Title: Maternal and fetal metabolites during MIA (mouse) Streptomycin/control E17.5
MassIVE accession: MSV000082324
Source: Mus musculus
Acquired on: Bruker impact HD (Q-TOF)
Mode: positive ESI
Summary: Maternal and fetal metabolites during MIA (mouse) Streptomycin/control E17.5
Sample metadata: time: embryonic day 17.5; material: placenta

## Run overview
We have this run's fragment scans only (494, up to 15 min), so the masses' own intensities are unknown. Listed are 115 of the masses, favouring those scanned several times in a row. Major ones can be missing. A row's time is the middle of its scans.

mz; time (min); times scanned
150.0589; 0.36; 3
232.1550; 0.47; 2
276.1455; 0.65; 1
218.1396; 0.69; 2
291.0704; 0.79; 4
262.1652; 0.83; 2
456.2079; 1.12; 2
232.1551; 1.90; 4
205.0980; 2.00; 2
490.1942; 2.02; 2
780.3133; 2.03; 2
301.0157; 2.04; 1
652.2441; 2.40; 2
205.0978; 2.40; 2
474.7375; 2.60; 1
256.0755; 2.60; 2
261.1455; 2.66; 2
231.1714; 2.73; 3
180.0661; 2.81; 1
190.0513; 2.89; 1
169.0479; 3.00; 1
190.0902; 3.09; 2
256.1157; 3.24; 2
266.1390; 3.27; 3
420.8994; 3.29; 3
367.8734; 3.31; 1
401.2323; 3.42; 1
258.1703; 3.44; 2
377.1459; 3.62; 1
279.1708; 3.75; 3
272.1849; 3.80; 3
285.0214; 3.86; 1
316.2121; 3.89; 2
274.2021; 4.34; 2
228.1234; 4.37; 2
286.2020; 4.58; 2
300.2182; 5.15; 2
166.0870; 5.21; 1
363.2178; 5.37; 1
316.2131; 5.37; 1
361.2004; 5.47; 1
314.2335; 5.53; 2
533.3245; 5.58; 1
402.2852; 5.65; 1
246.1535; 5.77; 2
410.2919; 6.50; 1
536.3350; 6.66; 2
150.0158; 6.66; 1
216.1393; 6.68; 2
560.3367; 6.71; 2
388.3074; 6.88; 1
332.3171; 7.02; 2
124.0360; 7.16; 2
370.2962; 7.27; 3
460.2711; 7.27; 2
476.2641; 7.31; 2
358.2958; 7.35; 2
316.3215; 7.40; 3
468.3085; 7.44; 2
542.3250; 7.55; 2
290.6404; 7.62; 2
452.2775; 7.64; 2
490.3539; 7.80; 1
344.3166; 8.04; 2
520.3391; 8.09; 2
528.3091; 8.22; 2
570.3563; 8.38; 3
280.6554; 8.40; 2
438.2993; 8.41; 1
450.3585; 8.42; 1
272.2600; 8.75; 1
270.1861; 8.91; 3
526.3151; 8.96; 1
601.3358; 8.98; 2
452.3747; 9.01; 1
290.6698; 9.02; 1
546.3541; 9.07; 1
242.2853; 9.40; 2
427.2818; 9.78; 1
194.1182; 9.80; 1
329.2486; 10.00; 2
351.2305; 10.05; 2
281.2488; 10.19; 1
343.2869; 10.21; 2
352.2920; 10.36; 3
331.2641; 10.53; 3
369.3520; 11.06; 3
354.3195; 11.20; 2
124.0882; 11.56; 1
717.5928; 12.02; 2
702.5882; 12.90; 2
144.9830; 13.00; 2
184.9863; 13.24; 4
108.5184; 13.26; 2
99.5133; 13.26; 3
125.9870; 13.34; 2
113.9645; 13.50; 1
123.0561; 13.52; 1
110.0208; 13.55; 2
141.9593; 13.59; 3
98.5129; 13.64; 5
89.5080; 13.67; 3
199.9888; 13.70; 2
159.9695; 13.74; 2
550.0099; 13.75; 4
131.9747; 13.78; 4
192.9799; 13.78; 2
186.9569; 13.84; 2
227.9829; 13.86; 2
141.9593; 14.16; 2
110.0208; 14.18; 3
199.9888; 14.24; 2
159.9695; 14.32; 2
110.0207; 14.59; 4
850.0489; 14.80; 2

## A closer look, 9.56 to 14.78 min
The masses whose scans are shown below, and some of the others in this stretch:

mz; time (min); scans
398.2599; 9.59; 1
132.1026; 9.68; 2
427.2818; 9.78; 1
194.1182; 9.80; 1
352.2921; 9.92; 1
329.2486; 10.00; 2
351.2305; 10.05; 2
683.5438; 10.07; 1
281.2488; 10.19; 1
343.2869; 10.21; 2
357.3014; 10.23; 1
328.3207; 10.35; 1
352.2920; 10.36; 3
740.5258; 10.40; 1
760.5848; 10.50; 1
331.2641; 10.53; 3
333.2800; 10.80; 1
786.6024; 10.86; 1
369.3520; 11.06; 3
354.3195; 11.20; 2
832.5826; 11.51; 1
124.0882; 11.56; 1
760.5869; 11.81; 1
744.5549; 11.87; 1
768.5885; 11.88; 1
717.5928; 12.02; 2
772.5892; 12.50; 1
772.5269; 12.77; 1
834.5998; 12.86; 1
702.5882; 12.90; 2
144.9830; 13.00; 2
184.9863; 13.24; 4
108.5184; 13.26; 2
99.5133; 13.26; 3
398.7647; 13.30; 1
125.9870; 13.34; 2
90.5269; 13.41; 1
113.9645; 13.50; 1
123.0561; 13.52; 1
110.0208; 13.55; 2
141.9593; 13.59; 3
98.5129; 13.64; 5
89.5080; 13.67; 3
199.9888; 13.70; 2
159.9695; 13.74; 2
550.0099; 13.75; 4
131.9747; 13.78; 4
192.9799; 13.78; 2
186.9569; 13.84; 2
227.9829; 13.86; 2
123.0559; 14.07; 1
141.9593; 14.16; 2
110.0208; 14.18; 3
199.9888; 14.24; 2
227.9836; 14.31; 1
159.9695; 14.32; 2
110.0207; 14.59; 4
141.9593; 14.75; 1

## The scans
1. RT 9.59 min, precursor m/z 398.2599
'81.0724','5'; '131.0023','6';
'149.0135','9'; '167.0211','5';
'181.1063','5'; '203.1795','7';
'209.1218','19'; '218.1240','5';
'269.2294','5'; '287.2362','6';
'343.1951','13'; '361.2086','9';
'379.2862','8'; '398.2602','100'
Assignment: Unassigned.

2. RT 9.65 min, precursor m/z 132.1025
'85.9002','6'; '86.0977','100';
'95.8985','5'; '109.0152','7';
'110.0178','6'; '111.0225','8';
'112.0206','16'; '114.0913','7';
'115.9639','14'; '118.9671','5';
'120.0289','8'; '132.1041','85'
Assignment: Ion C6H14NO2+, likely [M+H]+ of C6H13NO2; structure open. Confidence 0.94. Likely class: Carboxylic acids and derivatives.
Structure candidates for C6H13NO2 [M+H]+, most likely first: 0.25 Leucine, CC(C)CC(N)C(=O)O; 0.07 Isoleucine, CCC(C)C(N)C(=O)O; 0.68 other
Annotated peaks: 86.0977 C5H12N+; 114.0913 C6H12NO+; 132.1041 precursor

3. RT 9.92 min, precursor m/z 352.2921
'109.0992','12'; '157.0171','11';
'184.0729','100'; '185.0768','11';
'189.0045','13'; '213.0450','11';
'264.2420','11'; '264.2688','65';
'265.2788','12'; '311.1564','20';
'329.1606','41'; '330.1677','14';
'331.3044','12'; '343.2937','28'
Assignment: No confident match or formula.

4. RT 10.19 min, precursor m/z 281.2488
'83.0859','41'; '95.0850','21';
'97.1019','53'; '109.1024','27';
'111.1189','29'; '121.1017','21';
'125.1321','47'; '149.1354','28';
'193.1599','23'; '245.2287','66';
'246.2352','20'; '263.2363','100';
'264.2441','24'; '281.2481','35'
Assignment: The ion is C18H33O2+. Confidence 1.00. Likely class: Fatty Acyls.
Annotated peaks: 83.0859 C6H11+; 95.0850 C7H11+; 97.1019 C7H13+; 109.1024 C8H13+; 121.1017 C9H13+; 125.1321 C9H17+; 193.1599 C13H21O+; 245.2287 C18H29+; 263.2363 C18H31O+; 281.2481 precursor

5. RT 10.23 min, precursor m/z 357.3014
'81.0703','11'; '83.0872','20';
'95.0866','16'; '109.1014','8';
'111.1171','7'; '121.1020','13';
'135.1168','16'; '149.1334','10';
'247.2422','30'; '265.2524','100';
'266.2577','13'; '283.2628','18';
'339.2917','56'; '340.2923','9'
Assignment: C21H40O4, [M+H]+: MG 18:1 or an isomer (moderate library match). Class: monoacylglycerol.
Annotated peaks: 81.0703 C6H9+; 83.0872 C6H11+; 95.0866 C7H11+; 109.1014 C8H13+; 111.1171 C8H15+; 121.1020 C9H13+; 135.1168 C10H15+; 149.1334 C11H17+; 247.2422 C18H31+; 265.2524 C18H33O+; 283.2628 C18H35O2+; 339.2917 C21H39O3+

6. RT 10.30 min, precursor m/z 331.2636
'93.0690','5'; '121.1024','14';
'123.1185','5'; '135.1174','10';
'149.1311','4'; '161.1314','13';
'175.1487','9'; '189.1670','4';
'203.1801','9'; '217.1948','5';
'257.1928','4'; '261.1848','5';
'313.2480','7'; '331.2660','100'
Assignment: The ion is C22H35O2+. Confidence 1.00.
Annotated peaks: 93.0690 C7H9+; 121.1024 C9H13+; 123.1185 C9H15+; 135.1174 C10H15+; 175.1487 C13H19+; 203.1801 C15H23+; 217.1948 C16H25+; 257.1928 C18H25O+; 261.1848 C17H25O2+; 331.2660 precursor

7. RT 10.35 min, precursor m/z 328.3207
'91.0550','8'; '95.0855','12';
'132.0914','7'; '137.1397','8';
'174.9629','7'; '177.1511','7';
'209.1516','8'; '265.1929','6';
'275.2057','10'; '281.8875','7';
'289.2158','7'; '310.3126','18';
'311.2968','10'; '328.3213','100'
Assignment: Tentative composition C20H42NO2+.

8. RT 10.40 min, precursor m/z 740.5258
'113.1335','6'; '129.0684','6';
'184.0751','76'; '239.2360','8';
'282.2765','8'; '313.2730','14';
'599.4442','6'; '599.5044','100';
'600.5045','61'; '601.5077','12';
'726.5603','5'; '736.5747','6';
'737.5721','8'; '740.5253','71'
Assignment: The ion is C41H75NO8P+. Confidence 1.00. Likely class: Glycerophospholipids.
Annotated peaks: 113.1335 C8H17+; 313.2730 C19H37O3+; 599.4442 C34H64O6P+; 599.5044 C39H67O4+; 600.5045 C38H66NO4+; 740.5253 precursor

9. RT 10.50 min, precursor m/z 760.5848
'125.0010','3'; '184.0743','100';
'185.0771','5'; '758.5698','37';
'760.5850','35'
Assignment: Level 3: PC 34:1 | C42H82NO8P | [M+H]+.
Annotated peaks: 184.0743 C5H15NO4P+; 760.5850 precursor

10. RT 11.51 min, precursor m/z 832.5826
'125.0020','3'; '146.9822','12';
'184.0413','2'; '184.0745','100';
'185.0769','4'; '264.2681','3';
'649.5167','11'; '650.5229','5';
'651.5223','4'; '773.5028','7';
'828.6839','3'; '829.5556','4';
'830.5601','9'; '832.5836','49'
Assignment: Ion C48H83NO8P+, likely [M+H]+ of C48H82NO8P; structure open. Confidence 0.93. Likely class: Glycerophospholipids.
Annotated peaks: 184.0745 C5H15NO4P+; 832.5836 precursor

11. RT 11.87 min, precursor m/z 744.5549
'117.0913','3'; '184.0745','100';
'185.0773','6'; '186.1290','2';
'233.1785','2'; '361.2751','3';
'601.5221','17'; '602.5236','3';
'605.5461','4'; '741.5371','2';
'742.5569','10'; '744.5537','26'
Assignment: The ion is C41H79NO8P+. Confidence 0.99. Likely class: Glycerophospholipids.
Annotated peaks: 184.0745 C5H15NO4P+; 601.5221 C39H69O4+; 744.5537 precursor

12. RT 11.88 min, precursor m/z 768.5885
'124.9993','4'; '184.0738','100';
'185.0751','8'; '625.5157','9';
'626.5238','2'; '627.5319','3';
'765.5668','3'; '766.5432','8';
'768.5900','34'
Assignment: Lipid: PC O-36:4 (C44H82NO7P, [M+H]+).
Annotated peaks: 184.0738 C5H15NO4P+; 768.5900 precursor

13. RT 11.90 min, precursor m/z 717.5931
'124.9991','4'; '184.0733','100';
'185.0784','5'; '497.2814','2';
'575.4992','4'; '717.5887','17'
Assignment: SM 35:1;O2, C40H81N2O6P, [M+H]+; sphingomyelin by its class-specific fragments.
Annotated peaks: 184.0733 C5H15NO4P+; 717.5887 precursor

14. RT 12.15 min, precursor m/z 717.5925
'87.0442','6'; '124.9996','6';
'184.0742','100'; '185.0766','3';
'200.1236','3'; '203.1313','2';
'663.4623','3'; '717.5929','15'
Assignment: Level 3: SM 35:1;O2 | C40H81N2O6P | [M+H]+.
Annotated peaks: 87.0442 C4H7O2+; 184.0742 C5H15NO4P+; 717.5929 precursor

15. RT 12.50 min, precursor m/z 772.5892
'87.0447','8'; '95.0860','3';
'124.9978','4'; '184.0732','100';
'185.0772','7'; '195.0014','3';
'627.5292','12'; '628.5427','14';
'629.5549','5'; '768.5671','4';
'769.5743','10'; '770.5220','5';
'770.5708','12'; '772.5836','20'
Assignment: The ion is C43H83NO8P+. Confidence 1.00. Likely class: Glycerophospholipids.
Annotated peaks: 87.0447 C4H7O2+; 184.0732 C5H15NO4P+; 628.5427 C37H75NO4P+; 629.5549 C41H73O4+; 772.5836 precursor

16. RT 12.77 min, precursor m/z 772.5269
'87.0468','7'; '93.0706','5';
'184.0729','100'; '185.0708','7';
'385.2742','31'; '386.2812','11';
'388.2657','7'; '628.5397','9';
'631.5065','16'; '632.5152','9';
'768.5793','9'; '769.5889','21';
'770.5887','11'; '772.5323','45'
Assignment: The ion is C45H75NO7P+. Confidence 0.93. Likely class: Glycerophospholipids.
Annotated peaks: 93.0706 C7H9+; 184.0729 C5H15NO4P+; 386.2812 C21H41NO3P+; 632.5152 C39H71NO3P+; 772.5323 precursor

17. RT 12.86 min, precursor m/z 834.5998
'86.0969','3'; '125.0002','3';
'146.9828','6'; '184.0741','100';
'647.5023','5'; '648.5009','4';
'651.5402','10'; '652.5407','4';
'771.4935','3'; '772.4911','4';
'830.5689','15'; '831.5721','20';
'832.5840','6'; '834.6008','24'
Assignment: Likely the lipid PC 40:6 (C48H84NO8P, [M+H]+). Confidence 0.80.
Annotated peaks: 184.0741 C5H15NO4P+; 647.5023 C36H72O7P+; 648.5009 C35H71NO7P+; 834.6008 precursor

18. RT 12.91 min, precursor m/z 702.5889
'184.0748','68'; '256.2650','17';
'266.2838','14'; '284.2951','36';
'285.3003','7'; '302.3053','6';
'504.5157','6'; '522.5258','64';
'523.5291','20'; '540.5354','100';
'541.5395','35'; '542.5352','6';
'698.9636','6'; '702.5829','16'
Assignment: Formula only (level 4): C40H79NO8, [M+H]+.
Annotated peaks: 256.2650 C16H34NO+; 266.2838 C18H36N+; 284.2951 C18H38NO+; 302.3053 C18H40NO2+; 504.5157 C34H66NO+; 522.5258 C34H68NO2+; 540.5354 C34H70NO3+; 542.5352 C37H68NO+

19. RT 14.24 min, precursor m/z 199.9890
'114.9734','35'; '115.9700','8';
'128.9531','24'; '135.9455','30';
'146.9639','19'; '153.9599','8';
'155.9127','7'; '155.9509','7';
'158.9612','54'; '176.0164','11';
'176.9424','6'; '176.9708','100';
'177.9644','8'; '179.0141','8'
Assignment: Likely inorganic or metal-containing ion. This scan alone may not settle the call. Confidence 0.78.

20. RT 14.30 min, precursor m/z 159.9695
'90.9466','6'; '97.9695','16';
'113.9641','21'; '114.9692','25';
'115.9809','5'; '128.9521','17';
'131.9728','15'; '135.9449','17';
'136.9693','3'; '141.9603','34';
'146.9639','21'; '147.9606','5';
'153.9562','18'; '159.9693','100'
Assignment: Likely inorganic or metal-containing ion. Confidence 0.80.

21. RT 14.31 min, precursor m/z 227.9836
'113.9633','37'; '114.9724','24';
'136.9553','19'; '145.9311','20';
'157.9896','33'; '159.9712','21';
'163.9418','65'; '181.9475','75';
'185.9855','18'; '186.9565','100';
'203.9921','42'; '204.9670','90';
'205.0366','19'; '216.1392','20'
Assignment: Likely inorganic or metal-containing ion. This scan alone may not settle the call. Confidence 0.78.

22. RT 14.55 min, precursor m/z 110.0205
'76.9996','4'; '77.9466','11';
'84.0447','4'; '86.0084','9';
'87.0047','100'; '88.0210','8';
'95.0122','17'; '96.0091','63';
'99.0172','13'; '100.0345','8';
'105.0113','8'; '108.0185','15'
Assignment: Likely inorganic or metal-containing ion. This scan alone may not settle the call. Confidence 0.76.

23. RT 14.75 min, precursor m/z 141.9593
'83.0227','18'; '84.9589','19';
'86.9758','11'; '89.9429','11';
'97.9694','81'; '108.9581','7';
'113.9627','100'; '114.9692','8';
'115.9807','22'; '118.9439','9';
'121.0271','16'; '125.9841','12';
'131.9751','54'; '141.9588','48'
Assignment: Likely inorganic or metal-containing ion. Confidence 0.80.

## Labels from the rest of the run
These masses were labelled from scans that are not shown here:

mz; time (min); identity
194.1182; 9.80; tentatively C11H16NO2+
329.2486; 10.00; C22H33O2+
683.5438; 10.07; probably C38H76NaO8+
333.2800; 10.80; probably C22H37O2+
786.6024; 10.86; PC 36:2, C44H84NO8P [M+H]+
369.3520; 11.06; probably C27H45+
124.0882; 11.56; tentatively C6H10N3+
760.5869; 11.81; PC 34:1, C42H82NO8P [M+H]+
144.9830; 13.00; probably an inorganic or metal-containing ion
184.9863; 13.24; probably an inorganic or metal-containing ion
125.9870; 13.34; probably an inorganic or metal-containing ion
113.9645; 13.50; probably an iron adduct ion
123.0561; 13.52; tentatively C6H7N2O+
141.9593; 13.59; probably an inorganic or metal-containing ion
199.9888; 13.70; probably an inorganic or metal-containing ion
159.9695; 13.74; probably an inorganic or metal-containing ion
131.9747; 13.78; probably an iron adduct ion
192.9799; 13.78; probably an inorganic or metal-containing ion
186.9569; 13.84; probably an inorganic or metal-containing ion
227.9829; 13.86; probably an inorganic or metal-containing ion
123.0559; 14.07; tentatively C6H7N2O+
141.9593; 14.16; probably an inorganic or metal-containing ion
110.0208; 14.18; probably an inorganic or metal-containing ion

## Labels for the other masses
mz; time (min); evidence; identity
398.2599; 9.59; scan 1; unlabelled
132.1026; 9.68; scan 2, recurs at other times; probably C6H13NO2 [M+H]+ (perhaps background, or a peak's tail)
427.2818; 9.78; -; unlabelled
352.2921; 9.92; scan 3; unlabelled
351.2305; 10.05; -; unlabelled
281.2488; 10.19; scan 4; C18H33O2+
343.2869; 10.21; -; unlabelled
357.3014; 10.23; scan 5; tentatively MG 18:1 or an isomer, C21H40O4 [M+H]+
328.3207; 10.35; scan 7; tentatively C20H42NO2+
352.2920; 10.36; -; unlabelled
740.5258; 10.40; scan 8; C41H75NO8P+
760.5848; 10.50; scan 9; PC 34:1, C42H82NO8P [M+H]+
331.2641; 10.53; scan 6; C22H35O2+
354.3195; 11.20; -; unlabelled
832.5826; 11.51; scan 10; probably C48H82NO8P [M+H]+
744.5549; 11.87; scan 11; C41H79NO8P+
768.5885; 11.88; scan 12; PC O-36:4, C44H82NO7P [M+H]+
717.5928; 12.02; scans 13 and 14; SM 35:1;O2, C40H81N2O6P [M+H]+
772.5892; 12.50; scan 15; C43H83NO8P+
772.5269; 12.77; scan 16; C45H75NO7P+
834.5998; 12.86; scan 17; likely PC 40:6, C48H84NO8P [M+H]+
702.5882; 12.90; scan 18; probably C40H79NO8 [M+H]+
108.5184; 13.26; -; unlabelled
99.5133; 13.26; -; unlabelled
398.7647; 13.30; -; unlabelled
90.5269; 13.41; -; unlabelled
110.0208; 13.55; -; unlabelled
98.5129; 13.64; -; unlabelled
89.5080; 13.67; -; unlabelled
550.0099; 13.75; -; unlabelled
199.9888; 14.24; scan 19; probably an inorganic or metal-containing ion
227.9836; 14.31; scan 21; probably an inorganic or metal-containing ion
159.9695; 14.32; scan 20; probably an inorganic or metal-containing ion
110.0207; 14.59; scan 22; probably an inorganic or metal-containing ion
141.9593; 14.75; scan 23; probably an inorganic or metal-containing ion